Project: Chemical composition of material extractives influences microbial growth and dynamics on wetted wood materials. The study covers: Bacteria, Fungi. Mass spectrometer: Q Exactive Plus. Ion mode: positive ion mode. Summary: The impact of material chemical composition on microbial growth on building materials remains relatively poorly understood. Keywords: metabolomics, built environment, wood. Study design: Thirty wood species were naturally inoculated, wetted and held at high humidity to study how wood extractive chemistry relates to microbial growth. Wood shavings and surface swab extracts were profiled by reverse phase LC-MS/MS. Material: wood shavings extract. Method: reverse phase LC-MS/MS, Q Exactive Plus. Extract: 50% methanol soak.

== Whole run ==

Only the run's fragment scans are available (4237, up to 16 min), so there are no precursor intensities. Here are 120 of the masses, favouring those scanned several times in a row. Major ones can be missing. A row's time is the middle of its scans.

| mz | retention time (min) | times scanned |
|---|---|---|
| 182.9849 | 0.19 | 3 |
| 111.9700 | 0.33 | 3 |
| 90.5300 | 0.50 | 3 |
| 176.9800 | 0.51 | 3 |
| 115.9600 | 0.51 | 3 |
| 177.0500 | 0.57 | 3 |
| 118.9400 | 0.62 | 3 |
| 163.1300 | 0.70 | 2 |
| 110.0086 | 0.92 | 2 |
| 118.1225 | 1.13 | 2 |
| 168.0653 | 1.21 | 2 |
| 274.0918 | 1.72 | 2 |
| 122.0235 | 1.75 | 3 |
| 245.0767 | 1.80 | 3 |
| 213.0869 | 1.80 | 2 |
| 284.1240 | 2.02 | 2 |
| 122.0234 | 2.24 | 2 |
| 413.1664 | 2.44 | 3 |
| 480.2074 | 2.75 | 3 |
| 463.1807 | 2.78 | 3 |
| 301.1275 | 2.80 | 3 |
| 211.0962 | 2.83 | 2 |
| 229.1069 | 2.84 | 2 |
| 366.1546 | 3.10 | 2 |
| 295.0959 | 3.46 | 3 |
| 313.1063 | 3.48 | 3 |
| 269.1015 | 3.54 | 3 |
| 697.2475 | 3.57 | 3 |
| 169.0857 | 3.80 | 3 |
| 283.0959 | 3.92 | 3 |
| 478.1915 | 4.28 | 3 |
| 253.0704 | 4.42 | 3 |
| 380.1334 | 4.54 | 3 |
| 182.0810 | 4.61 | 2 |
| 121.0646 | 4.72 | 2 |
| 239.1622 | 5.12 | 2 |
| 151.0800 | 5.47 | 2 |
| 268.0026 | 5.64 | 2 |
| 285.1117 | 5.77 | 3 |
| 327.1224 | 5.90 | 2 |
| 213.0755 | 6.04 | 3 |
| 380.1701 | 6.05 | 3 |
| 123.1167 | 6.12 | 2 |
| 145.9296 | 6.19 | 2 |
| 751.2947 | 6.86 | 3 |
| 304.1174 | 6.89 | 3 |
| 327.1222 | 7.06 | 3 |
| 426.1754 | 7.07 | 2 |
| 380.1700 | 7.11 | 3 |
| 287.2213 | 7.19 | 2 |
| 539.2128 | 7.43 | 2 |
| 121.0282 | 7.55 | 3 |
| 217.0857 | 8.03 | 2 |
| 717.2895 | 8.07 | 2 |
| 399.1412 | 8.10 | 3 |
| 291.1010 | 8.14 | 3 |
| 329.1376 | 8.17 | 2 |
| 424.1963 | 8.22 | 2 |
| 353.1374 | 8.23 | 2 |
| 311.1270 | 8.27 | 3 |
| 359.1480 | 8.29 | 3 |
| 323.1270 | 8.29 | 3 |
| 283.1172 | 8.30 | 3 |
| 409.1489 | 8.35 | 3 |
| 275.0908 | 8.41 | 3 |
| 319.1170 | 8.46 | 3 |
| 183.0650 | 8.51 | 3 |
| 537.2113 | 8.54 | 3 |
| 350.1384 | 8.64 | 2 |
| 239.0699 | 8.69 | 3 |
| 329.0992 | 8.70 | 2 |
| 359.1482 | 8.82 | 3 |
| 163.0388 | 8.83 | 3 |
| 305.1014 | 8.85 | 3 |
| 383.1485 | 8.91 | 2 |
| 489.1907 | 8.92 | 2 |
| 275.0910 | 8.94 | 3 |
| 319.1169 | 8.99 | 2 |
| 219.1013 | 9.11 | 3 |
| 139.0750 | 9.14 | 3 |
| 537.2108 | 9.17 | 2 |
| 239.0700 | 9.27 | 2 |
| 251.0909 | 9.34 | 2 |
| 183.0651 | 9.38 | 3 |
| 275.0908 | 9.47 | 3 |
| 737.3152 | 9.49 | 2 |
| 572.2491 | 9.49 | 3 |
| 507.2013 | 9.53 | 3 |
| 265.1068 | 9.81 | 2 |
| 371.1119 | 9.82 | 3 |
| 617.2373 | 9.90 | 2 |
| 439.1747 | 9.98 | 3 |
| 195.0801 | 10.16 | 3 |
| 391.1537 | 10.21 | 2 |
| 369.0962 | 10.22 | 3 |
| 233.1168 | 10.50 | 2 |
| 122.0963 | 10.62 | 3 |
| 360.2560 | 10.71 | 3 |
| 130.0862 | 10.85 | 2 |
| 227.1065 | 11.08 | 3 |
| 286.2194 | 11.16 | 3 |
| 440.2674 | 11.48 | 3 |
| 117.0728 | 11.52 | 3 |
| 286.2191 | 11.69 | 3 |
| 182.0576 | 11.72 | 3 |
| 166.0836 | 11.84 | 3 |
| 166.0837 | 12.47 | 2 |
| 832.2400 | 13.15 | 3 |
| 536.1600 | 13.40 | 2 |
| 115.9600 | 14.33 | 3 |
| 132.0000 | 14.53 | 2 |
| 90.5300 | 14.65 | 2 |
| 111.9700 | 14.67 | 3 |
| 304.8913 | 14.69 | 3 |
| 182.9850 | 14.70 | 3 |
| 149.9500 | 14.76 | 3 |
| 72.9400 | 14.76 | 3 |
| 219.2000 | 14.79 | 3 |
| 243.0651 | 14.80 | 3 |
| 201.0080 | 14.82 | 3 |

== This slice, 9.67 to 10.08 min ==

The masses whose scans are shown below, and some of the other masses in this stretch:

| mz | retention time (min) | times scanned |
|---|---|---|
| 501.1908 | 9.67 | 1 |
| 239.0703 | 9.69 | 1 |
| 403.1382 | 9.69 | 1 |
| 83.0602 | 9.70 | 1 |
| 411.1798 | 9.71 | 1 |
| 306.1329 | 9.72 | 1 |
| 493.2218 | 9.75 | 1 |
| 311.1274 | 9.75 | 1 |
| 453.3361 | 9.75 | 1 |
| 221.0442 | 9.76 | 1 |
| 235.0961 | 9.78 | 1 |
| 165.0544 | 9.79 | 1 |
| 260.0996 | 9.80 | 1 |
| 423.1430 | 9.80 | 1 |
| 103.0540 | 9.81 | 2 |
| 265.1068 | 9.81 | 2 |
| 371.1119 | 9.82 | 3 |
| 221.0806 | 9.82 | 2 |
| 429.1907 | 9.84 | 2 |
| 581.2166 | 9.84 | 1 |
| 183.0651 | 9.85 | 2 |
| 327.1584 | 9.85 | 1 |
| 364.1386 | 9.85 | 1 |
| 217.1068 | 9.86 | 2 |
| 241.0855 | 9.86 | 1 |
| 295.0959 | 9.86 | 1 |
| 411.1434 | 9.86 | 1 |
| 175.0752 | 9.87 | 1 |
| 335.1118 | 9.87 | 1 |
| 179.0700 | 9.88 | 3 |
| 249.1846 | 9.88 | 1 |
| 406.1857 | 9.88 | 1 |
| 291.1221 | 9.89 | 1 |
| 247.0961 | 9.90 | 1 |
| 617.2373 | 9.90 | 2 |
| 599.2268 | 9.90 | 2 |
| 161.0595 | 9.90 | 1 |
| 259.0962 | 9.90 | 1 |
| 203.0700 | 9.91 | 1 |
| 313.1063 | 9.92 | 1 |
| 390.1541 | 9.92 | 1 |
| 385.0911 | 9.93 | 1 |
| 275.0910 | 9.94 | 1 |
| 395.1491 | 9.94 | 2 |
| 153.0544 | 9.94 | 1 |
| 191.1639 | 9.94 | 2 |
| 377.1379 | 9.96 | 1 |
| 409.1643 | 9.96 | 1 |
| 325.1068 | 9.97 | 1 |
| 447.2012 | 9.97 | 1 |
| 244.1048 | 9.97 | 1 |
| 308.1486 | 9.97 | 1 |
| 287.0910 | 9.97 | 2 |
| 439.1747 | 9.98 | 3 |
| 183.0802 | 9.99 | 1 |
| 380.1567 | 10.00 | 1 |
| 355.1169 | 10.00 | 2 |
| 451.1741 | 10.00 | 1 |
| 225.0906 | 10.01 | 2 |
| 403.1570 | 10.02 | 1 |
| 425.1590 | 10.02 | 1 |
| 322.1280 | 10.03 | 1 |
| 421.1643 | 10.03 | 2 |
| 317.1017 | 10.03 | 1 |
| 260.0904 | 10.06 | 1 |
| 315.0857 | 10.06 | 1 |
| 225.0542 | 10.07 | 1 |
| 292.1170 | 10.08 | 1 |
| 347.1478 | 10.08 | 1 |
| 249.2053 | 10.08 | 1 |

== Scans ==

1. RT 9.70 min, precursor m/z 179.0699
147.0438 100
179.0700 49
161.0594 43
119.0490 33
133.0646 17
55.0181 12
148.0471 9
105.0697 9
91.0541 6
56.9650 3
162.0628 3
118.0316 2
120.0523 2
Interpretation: [M+H]+, C10H10O3, COc1cc(C=CC=O)ccc1O, Coniferyl aldehyde [level 2]. Belongs to Benzenoids / Phenols.
Assigned peaks:
55.0181 C3H3O+
91.0541 C7H7+ benzyl/tropylium
105.0697 C8H9+ (loss of C2H2O3)
119.0490 C8H7O+ (loss of C2H4O2)
133.0646 C9H9O+ (loss of CH2O2)
147.0438 C9H7O2+ coumaroyl acylium
161.0594 C10H9O2+ (loss of H2O)
179.0700 precursor

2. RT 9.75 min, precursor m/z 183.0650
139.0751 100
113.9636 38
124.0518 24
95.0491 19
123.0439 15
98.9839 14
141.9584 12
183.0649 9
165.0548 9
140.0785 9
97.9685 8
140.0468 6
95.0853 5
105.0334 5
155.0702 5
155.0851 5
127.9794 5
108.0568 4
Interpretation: Ion C9H11O4+, likely [M+H]+ of C9H10O4; structure open.
Assigned peaks:
95.0491 C6H7O+ (loss of C3H4O3)
95.0853 C7H11+ (loss of C2O4)
105.0334 C7H5O+ (loss of C2H6O3)
123.0439 C7H7O2+ (loss of C2H4O2)
139.0751 C8H11O2+ (loss of CO2)
155.0702 C8H11O3+ (loss of CO)
165.0548 C9H9O3+ (loss of H2O)
183.0649 precursor

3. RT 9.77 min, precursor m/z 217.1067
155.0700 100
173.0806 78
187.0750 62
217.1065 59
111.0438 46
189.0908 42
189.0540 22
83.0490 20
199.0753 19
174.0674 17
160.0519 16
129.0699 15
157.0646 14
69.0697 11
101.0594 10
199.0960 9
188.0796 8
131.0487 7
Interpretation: Ion formula probably C9H14N4NaO+.

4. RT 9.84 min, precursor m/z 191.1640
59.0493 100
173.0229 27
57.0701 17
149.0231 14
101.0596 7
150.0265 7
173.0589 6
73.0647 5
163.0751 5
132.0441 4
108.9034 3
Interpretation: Ion C10H23O3+, likely [M+H]+ of C10H22O3; structure open. Likely class: Organooxygen compounds.
Assigned peaks:
57.0701 C4H9+
59.0493 C3H7O+
73.0647 C4H9O+
101.0596 C5H9O2+
Ranked candidates for C10H22O3 [M+H]+:
1-(1-butoxypropan-2-yloxy)propan-2-ol, CCCCOCC(C)OCC(C)O: 17%
3-(3-butoxypropoxy)propan-1-ol, CCCCOCCCOCCCO (in silico): 3%
not listed: 80%

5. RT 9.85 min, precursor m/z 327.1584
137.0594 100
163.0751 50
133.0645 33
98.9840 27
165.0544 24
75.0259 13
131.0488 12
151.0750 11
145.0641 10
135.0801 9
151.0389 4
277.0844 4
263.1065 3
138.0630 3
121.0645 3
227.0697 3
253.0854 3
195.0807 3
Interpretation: Composition C20H23O4+; not identified further.
Assigned peaks:
131.0488 C9H7O+
133.0645 C9H9O+
135.0801 C9H11O+
137.0594 C8H9O2+
145.0641 C10H9O+
151.0750 C9H11O2+
163.0751 C10H11O2+
165.0544 C9H9O3+

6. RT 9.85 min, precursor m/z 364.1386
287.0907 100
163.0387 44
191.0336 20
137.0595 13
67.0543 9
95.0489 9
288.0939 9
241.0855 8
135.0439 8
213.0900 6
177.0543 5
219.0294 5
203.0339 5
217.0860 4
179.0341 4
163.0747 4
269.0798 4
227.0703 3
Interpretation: Ion formula probably C18H22NO7+.
Assigned peaks:
67.0543 C5H7+
95.0489 C6H7O+
135.0439 C8H7O2+
137.0595 C8H9O2+
163.0387 C9H7O3+
163.0747 C10H11O2+
177.0543 C10H9O3+
179.0341 C9H7O4+
191.0336 C10H7O4+
203.0339 C11H7O4+
213.0900 C14H13O2+
217.0860 C13H13O3+
219.0294 C11H7O5+
241.0855 C15H13O3+
287.0907 C16H15O5+ (loss of C2H7NO2)

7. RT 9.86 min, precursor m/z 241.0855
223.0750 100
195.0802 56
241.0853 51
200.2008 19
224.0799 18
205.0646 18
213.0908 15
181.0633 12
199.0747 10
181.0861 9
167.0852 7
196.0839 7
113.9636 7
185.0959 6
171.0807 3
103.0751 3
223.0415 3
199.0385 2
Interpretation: Composition C15H13O3+; not identified further.
Assigned peaks:
167.0852 C13H11+ (loss of C2H2O3)
181.0633 C13H9O+ (loss of C2H4O2)
185.0959 C13H13O+ (loss of C2O2)
195.0802 C14H11O+ (loss of CH2O2)
199.0747 C13H11O2+ (loss of C2H2O)
205.0646 C15H9O+ (loss of 2 H2O)
213.0908 C14H13O2+ (loss of CO)
223.0750 C15H11O2+ (loss of H2O)
241.0853 precursor

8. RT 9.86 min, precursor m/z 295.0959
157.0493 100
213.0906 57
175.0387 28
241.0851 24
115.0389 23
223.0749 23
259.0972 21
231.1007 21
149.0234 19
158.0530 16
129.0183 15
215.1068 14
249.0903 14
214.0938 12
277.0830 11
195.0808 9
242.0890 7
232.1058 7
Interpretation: Ion formula probably C18H15O4+.
Assigned peaks:
115.0389 C5H7O3+
129.0183 C5H5O4+
149.0234 C8H5O3+
157.0493 C7H9O4+
175.0387 C10H7O3+
195.0808 C14H11O+
213.0906 C14H13O2+ (loss of C4H2O2)
223.0749 C15H11O2+ (loss of C3H4O2)
241.0851 C15H13O3+ (loss of C3H2O)
249.0903 C17H13O2+ (loss of CH2O2)
Ranked candidates for C18H14O4 [M+H]+:
HMTQ, C=C1c2ccc3c(c2CCC1O)C(=O)C(=O)c1c(C)coc1-3: 14%
not listed: 86%

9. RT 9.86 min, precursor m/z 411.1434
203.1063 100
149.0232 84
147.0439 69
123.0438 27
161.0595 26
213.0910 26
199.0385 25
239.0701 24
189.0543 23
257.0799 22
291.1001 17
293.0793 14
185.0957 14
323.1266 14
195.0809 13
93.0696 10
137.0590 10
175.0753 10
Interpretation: Tentatively Medioresil, COc1cc(C2OCC3C(c4cc(OC)c(O)c(OC)c4)OCC23)ccc1O or a related isomer (C21H24O7, [M+Na]+). Likely class: Furanoid lignans. Another ion of the same compound would help confirm this.
Assigned peaks:
93.0696 C7H9+
123.0438 C7H7O2+
137.0590 C8H9O2+
147.0439 C9H7O2+
149.0232 C8H5O3+
161.0595 C10H9O2+
175.0753 C11H11O2+
185.0957 C13H13O+
189.0543 C11H9O3+
195.0809 C14H11O+
199.0385 C12H7O3+
203.1063 C13H15O2+
213.0910 C14H13O2+
239.0701 C15H11O3+

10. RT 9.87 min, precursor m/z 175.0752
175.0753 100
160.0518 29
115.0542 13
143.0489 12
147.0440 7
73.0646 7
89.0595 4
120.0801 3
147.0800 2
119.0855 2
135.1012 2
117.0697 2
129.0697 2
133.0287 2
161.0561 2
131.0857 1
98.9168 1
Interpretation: Composition C11H11O2+; not identified further.
Assigned peaks:
115.0542 C9H7+ (loss of C2H4O2)
117.0697 C9H9+ (loss of C2H2O2)
119.0855 C9H11+ (loss of C2O2)
129.0697 C10H9+ (loss of CH2O2)
131.0857 C10H11+ (loss of CO2)
133.0287 C8H5O2+ (loss of C3H6)
143.0489 C10H7O+ (loss of CH4O)
147.0440 C9H7O2+ (loss of C2H4)
147.0800 C10H11O+ (loss of CO)
175.0753 precursor

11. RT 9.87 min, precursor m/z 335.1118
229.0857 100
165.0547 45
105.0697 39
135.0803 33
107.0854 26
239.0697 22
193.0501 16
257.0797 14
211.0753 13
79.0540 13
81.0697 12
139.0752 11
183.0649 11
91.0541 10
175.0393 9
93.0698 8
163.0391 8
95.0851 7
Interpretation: Ion C17H19O7+, likely [M+H]+ of C17H18O7; structure open.
Assigned peaks:
79.0540 C6H7+
81.0697 C6H9+
91.0541 C7H7+
93.0698 C7H9+
95.0851 C7H11+
105.0697 C8H9+
107.0854 C8H11+
135.0803 C9H11O+
139.0752 C8H11O2+
163.0391 C9H7O3+
165.0547 C9H9O3+
175.0393 C10H7O3+
183.0649 C9H11O4+
193.0501 C10H9O4+
211.0753 C14H11O2+
229.0857 C14H13O3+
239.0697 C15H11O3+
257.0797 C15H13O4+ (loss of C2H6O3)

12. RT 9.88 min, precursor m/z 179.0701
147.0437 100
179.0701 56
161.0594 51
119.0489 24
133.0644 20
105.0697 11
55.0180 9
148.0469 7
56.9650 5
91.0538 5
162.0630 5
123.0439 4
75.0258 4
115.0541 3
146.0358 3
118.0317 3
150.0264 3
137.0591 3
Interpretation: C10H10O3, seen as [M+H]+. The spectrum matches Coniferyl aldehyde, COc1cc(C=CC=O)ccc1O (MSI level 2). Belongs to Benzenoids / Phenols.
Assigned peaks:
55.0180 C3H3O+
91.0538 C7H7+ benzyl/tropylium
105.0697 C8H9+ (loss of C2H2O3)
115.0541 C9H7+ (loss of CH2O2 + H2O)
119.0489 C8H7O+ (loss of C2H4O2)
123.0439 C7H7O2+ from *c1ccc(O)c(OC)c1
133.0644 C9H9O+ (loss of CH2O2)
137.0591 C8H9O2+ (loss of C2H2O)
147.0437 C9H7O2+ coumaroyl acylium
161.0594 C10H9O2+ (loss of H2O)
179.0701 precursor

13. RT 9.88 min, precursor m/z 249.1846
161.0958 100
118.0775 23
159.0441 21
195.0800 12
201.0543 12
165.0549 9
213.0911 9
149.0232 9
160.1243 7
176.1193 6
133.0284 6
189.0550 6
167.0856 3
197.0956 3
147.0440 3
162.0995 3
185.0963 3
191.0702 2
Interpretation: Ion formula probably C16H25O2+.
Assigned peaks:
161.0958 C11H13O+ (loss of C5H12O)

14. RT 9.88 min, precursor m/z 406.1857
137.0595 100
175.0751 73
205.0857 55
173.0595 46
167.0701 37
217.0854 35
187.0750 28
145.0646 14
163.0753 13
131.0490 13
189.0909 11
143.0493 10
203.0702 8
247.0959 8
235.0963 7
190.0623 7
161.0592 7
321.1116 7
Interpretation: Elutes with scan 9, and the two masses fit one molecule, C21H24O7, as [M+Na]+ there and [M+NH4]+ here. Likely Medioresil, COc1cc(C2OCC3C(c4cc(OC)c(O)c(OC)c4)OCC23)ccc1O or a close isomer (C21H24O7, [M+NH4]+). Likely class: Furanoid lignans.
Assigned peaks:
131.0490 C9H7O+
137.0595 C8H9O2+
143.0493 C10H7O+
145.0646 C10H9O+
161.0592 C10H9O2+
163.0753 C10H11O2+
167.0701 C9H11O3+
173.0595 C11H9O2+
175.0751 C11H11O2+
187.0750 C12H11O2+
189.0909 C12H13O2+
203.0702 C12H11O3+
205.0857 C12H13O3+
217.0854 C13H13O3+
235.0963 C13H15O4+
247.0959 C14H15O4+
321.1116 C20H17O4+
Ranked candidates for C21H24O7 [M+NH4]+:
Medioresil, COc1cc(C2OCC3C(c4cc(OC)c(O)c(OC)c4)OCC23)ccc1O: 34%
COc1cc(C2OCC3C(c4cc(O)c(OC)c(OC)c4)OCC23)ccc1O: 6%
not listed: 60%

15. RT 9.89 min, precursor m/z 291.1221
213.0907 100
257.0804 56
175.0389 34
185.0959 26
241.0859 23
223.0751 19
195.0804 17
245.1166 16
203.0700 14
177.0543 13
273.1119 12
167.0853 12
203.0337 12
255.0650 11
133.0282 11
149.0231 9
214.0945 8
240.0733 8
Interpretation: Ion C16H19O5+, likely [M+H]+ of C16H18O5; structure open.
Assigned peaks:
133.0282 C8H5O2+
149.0231 C8H5O3+
167.0853 C13H11+
175.0389 C10H7O3+
177.0543 C10H9O3+
185.0959 C13H13O+
195.0804 C14H11O+
203.0337 C11H7O4+ (loss of C5H12O)
203.0700 C12H11O3+ (loss of C4H8O2)
213.0907 C14H13O2+ (loss of C2H6O3)
223.0751 C15H11O2+
241.0859 C15H13O3+
245.1166 C15H17O3+ (loss of CH2O2)
257.0804 C15H13O4+
273.1119 C16H17O4+ (loss of H2O)
Ranked candidates for C16H18O5 [M+H]+:
COC(=O)C1(O)c2ccccc2C(=O)C1(O)CC=C(C)C: 14%
COC(=O)C1(O)c2ccccc2C(=O)C12CCC(C)(C)O2: 3%
not listed: 83%

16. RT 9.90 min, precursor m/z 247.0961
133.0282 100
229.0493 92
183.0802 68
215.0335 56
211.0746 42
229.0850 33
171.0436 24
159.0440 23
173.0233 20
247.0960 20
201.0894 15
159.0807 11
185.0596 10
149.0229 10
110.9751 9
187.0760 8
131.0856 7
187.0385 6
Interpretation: Ion C14H15O4+, likely [M+H]+ of C14H14O4; structure open.
Assigned peaks:
131.0856 C10H11+
133.0282 C8H5O2+
149.0229 C8H5O3+ (loss of C6H10O)
159.0440 C10H7O2+ (loss of C4H8O2)
159.0807 C11H11O+ (loss of C3H4O3)
171.0436 C11H7O2+ (loss of C3H8O2)
183.0802 C13H11O+ (loss of CH2O2 + H2O)
185.0596 C12H9O2+ (loss of C2H6O2)
187.0385 C11H7O3+ (loss of C3H8O)
187.0760 C12H11O2+ (loss of C2H4O2)
201.0894 C13H13O2+ (loss of CH2O2)
211.0746 C14H11O2+ (loss of 2 H2O)
229.0850 C14H13O3+ (loss of H2O)
247.0960 precursor

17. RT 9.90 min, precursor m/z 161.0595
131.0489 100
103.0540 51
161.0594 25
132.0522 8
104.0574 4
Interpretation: Composition C10H9O2+; not identified further.
Assigned peaks:
103.0540 C8H7+ (loss of C2H2O2)
131.0489 C9H7O+ (loss of CH2O)
161.0594 precursor

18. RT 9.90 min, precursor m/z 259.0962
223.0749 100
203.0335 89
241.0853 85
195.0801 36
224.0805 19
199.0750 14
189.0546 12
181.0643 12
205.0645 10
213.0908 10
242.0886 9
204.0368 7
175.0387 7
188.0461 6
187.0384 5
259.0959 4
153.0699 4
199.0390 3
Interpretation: Composition C15H15O4+; not identified further.
Assigned peaks:
175.0387 C10H7O3+ (loss of C5H8O)
181.0643 C13H9O+ (loss of C2H6O3)
187.0384 C11H7O3+ (loss of C4H8O)
189.0546 C11H9O3+ (loss of C4H6O)
195.0801 C14H11O+ (loss of CH2O2 + H2O)
199.0750 C13H11O2+ (loss of C2H4O2)
203.0335 C11H7O4+ (loss of C4H8)
205.0645 C15H9O+ (loss of 3 H2O)
213.0908 C14H13O2+ (loss of CH2O2)
223.0749 C15H11O2+ (loss of 2 H2O)
241.0853 C15H13O3+ (loss of H2O)
259.0959 precursor

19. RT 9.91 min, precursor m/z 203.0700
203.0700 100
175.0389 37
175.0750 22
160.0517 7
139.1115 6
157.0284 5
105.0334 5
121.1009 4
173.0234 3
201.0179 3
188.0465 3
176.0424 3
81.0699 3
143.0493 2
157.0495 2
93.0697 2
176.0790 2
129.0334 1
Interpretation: Composition C12H11O3+; not identified further.
Assigned peaks:
105.0334 C7H5O+ (loss of C5H6O2)
143.0493 C10H7O+ (loss of C2H4O2)
175.0389 C10H7O3+ (loss of C2H4)
175.0750 C11H11O2+ (loss of CO)
203.0700 precursor

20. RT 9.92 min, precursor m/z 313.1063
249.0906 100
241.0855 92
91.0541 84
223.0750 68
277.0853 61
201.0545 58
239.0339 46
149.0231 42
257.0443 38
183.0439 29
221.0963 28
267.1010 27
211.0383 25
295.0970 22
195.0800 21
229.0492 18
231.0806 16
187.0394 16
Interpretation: Comes out with scan 15, and the two masses fit one molecule, C16H18O5, as [M+H]+ there and [M+Na]+ here. From this scan alone: Composition C18H17O5+; not identified further.
Assigned peaks:
91.0541 C7H7+
149.0231 C8H5O3+
183.0439 C12H7O2+
187.0394 C11H7O3+
195.0800 C14H11O+
201.0545 C12H9O3+
211.0383 C13H7O3+
221.0963 C16H13O+ (loss of C2H4O4)
223.0750 C15H11O2+ (loss of C3H6O3)
229.0492 C13H9O4+ (loss of C5H8O)
231.0806 C17H11O+
241.0855 C15H13O3+ (loss of C3H4O2)
249.0906 C17H13O2+ (loss of CH2O2 + H2O)
257.0443 C14H9O5+ (loss of C4H8)
267.1010 C17H15O3+ (loss of CH2O2)
277.0853 C18H13O3+ (loss of 2 H2O)
295.0970 C18H15O4+ (loss of H2O)

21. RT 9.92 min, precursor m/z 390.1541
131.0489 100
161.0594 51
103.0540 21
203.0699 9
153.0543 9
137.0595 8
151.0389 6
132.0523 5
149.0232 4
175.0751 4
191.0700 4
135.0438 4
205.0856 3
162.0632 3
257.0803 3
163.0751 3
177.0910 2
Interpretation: Ion formula probably C20H24NO7+.
Assigned peaks:
103.0540 C8H7+
131.0489 C9H7O+
137.0595 C8H9O2+
149.0232 C8H5O3+
151.0389 C8H7O3+
153.0543 C8H9O3+
161.0594 C10H9O2+
175.0751 C11H11O2+
203.0699 C12H11O3+

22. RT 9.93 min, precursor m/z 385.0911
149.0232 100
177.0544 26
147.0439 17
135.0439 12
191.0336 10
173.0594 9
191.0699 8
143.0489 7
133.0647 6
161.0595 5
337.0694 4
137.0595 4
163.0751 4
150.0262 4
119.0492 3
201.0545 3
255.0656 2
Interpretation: Ion C20H17O8+, likely [M+H]+ of C20H16O8; structure open.
Assigned peaks:
133.0647 C9H9O+
135.0439 C8H7O2+
143.0489 C10H7O+
147.0439 C9H7O2+
149.0232 C8H5O3+
161.0595 C10H9O2+
173.0594 C11H9O2+
177.0544 C10H9O3+
191.0336 C10H7O4+
191.0699 C11H11O3+
337.0694 C19H13O6+ (loss of CH4O2)

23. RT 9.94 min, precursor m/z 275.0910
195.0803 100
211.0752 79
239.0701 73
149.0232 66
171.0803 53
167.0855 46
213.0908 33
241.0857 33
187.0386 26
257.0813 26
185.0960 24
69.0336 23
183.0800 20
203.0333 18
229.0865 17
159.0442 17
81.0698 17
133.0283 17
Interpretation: Ion C15H15O5+, likely [M+H]+ of C15H14O5; structure open.
Assigned peaks:
69.0336 C4H5O+
81.0698 C6H9+
133.0283 C8H5O2+
149.0232 C8H5O3+
159.0442 C10H7O2+
167.0855 C13H11+
171.0803 C12H11O+
183.0800 C13H11O+ (loss of C2H4O4)
185.0960 C13H13O+ (loss of C2H2O4)
187.0386 C11H7O3+ (loss of C4H8O2)
195.0803 C14H11O+ (loss of CH4O4)
203.0333 C11H7O4+ (loss of C4H8O)
211.0752 C14H11O2+ (loss of CH2O2 + H2O)
213.0908 C14H13O2+ (loss of CH2O3)
229.0865 C14H13O3+ (loss of CH2O2)
239.0701 C15H11O3+ (loss of 2 H2O)
257.0813 C15H13O4+ (loss of H2O)

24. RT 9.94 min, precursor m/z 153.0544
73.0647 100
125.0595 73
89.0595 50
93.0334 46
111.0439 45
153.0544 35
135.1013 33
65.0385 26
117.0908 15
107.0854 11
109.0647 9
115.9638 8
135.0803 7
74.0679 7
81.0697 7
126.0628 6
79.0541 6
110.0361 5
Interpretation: Composition C8H9O3+; not identified further.

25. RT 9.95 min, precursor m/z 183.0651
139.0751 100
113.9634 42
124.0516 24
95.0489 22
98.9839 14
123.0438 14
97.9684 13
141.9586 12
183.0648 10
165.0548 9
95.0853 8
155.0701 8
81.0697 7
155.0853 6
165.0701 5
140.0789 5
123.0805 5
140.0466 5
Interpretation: Ion C9H11O4+, likely [M+H]+ of C9H10O4; structure open.
Assigned peaks:
81.0697 C6H9+
95.0489 C6H7O+ (loss of C3H4O3)
95.0853 C7H11+ (loss of C2O4)
123.0438 C7H7O2+ (loss of C2H4O2)
139.0751 C8H11O2+ (loss of CO2)
155.0701 C8H11O3+ (loss of CO)
165.0548 C9H9O3+ (loss of H2O)
183.0648 precursor

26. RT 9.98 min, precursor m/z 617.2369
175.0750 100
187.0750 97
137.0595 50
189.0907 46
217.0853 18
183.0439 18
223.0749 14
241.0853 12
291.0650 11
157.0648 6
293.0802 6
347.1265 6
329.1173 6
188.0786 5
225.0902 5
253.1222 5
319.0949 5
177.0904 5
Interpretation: Tentative formulas, best first: C35H37O10+ 0.18. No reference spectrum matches.

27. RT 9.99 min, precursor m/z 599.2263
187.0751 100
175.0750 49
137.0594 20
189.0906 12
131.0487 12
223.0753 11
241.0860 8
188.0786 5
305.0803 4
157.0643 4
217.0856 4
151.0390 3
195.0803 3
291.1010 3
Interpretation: Tentative formulas, best first: C23H39N2O16+ 0.12. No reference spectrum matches.

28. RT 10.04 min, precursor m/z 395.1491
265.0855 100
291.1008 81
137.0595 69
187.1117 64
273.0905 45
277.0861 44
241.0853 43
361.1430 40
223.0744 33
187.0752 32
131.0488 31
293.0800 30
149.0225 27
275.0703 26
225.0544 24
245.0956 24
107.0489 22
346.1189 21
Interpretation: Tentative formulas, best first: C23H23O6+ 0.49. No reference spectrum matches.

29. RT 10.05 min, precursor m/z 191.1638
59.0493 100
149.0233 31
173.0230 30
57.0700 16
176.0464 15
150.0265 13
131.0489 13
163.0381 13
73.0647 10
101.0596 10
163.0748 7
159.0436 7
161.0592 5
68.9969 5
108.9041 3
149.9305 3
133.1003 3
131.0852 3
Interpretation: Ion C10H23O3+, likely [M+H]+ of C10H22O3; structure open. Likely class: Organooxygen compounds.
Assigned peaks:
57.0700 C4H9+
59.0493 C3H7O+
73.0647 C4H9O+
101.0596 C5H9O2+
Ranked candidates for C10H22O3 [M+H]+:
1-(1-butoxypropan-2-yloxy)propan-2-ol, CCCCOCC(C)OCC(C)O: 17%
3-(3-butoxypropoxy)propan-1-ol, CCCCOCCCOCCCO (in silico): 3%
not listed: 80%

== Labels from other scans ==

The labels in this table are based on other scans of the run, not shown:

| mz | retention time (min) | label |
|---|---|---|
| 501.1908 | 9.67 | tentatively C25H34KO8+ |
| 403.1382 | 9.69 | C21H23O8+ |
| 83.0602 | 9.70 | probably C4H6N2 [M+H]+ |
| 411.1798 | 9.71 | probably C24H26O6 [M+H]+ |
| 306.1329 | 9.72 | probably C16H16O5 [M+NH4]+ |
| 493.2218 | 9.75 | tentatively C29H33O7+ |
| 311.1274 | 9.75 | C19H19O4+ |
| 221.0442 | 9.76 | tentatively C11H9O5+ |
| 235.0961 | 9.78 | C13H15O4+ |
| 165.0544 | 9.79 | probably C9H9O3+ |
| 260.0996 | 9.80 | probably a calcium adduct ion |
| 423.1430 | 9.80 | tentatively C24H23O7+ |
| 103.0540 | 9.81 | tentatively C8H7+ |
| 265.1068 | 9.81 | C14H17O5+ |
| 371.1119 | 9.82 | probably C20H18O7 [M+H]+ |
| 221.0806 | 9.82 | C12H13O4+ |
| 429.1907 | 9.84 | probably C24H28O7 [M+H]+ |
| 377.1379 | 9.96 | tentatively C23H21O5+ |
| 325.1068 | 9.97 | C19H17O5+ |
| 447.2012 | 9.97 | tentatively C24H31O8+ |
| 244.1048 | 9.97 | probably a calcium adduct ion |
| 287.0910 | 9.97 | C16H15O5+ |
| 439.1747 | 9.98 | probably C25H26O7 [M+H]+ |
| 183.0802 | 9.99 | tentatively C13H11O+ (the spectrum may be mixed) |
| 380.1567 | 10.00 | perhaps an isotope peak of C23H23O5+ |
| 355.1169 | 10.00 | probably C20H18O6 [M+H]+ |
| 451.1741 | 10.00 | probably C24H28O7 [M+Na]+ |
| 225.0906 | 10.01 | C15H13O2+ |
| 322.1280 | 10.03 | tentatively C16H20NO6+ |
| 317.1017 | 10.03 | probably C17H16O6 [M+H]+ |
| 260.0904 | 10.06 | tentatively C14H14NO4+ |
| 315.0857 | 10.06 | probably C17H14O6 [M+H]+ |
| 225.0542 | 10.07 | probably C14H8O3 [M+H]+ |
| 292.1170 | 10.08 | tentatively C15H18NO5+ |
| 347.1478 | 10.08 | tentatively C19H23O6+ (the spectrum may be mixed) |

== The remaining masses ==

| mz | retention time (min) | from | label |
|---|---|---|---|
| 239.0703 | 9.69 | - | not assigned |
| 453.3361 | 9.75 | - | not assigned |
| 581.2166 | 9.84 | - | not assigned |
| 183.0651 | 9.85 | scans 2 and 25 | probably C9H10O4 [M+H]+ |
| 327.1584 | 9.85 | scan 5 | C20H23O4+ |
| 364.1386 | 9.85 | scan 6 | tentatively C18H22NO7+ |
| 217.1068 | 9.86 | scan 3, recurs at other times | tentatively C9H14N4NaO+ (perhaps background, or a peak's tail) |
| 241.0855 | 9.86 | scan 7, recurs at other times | C15H13O3+ (perhaps background, or a peak's tail) |
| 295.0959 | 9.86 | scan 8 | tentatively C18H15O4+ |
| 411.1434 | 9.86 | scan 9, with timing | probably [M+Na]+ of the molecule that gives 406.1857 (likely Medioresil or an isomer) |
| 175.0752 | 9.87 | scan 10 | C11H11O2+ |
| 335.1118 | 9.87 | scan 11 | probably C17H18O7 [M+H]+ |
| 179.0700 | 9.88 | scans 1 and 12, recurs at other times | putatively Coniferyl aldehyde, C10H10O3 [M+H]+ (perhaps background, or a peak's tail) |
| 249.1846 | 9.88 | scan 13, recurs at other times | tentatively C16H25O2+ (perhaps background, or a peak's tail) |
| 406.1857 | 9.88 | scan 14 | likely Medioresil or an isomer, C21H24O7 [M+NH4]+ |
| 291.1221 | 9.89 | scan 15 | probably C16H18O5 [M+H]+ |
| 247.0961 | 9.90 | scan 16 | probably C14H14O4 [M+H]+ |
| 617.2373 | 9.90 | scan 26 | not assigned |
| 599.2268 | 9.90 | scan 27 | not assigned |
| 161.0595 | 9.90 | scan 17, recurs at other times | C10H9O2+ (perhaps background, or a peak's tail) |
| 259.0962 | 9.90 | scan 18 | C15H15O4+ |
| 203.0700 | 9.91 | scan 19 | C12H11O3+ |
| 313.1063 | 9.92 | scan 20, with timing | C18H17O5+, though it may just be [M+Na]+ of the molecule that gives 291.1221 (C16H18O5) |
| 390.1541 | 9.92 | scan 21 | tentatively C20H24NO7+ |
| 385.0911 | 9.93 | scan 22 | probably C20H16O8 [M+H]+ |
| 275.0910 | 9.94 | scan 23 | probably C15H14O5 [M+H]+ |
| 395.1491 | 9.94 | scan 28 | not assigned |
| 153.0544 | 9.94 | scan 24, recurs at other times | probably C8H9O3+ (perhaps background, or a peak's tail) |
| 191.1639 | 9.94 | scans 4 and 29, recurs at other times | probably C10H22O3 [M+H]+ (perhaps background, or a peak's tail) |
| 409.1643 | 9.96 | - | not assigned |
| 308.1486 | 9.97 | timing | probably [M+NH4]+ of the molecule that gives 291.1221 (C16H18O5) |
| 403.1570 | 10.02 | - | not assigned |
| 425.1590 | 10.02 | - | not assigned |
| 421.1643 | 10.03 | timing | probably [M+H-H2O]+ of the molecule that gives 439.1747 (C25H26O7) |
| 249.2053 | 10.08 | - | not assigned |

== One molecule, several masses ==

- At 9.88 min, 2 masses probably come from one molecule, likely Medioresil or an isomer (C21H24O7): 406.1857 [M+NH4]+ and 411.1434 [M+Na]+.
- At 9.89 min, 2 masses probably come from one molecule, C16H18O5: 291.1221 [M+H]+ and 308.1486 [M+NH4]+.
- At 9.98 min, 2 masses probably come from one molecule, C25H26O7: 439.1747 [M+H]+ and 421.1643 [M+H-H2O]+.